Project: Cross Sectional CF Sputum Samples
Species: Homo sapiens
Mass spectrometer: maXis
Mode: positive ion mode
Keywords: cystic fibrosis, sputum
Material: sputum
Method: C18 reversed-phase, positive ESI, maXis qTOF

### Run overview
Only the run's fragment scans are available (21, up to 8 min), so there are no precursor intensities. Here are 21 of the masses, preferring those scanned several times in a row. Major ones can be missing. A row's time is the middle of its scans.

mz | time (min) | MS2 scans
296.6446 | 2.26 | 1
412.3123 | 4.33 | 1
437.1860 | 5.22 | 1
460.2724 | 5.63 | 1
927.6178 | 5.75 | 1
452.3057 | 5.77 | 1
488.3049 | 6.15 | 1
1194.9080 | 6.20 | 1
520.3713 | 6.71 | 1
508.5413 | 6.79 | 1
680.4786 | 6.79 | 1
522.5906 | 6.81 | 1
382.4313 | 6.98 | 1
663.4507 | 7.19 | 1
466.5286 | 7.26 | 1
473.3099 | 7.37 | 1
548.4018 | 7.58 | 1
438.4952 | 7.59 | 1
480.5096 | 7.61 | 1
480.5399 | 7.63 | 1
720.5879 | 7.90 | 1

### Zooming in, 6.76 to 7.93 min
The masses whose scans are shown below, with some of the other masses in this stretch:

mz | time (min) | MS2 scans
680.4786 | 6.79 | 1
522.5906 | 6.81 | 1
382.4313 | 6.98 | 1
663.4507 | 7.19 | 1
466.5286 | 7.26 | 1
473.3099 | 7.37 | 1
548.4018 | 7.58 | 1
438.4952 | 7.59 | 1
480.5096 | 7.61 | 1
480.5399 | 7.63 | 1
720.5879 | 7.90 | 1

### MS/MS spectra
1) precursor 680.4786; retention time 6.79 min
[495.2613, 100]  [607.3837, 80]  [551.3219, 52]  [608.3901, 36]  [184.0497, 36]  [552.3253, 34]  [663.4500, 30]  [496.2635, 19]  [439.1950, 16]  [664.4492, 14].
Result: Best ion formula, uncertain: C42H67NO4P+.

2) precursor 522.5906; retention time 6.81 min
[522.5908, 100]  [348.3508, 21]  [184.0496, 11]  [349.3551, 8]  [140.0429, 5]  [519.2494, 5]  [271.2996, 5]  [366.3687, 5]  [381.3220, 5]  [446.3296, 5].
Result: No confident formula. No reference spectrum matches.

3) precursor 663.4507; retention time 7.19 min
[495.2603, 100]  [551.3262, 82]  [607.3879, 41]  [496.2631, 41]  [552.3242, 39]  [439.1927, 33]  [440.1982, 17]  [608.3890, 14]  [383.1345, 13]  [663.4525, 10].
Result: The ion is C42H64O4P+. This scan alone may not settle the call. Much of the strong signal is not assigned to this ion.

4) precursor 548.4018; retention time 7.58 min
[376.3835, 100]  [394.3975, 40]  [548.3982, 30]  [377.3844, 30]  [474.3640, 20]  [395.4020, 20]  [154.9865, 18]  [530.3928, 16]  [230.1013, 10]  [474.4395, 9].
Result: Mass differences fit H2O to 530.3928. No confident formula. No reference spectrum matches.

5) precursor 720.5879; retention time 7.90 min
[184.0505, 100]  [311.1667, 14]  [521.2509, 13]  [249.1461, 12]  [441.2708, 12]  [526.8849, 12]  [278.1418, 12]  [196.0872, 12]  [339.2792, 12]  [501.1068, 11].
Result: Best ion formula, uncertain: C40H83NO7P+.

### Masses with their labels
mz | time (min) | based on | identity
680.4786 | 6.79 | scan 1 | tentatively C42H67NO4P+
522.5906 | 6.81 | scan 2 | not assigned
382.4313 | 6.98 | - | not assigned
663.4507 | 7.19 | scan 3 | probably C42H64O4P+ (the spectrum may be mixed)
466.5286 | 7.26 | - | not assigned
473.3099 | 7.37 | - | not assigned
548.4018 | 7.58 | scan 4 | not assigned
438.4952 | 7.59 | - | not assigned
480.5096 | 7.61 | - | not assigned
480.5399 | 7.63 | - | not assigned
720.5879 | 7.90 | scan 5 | tentatively C40H83NO7P+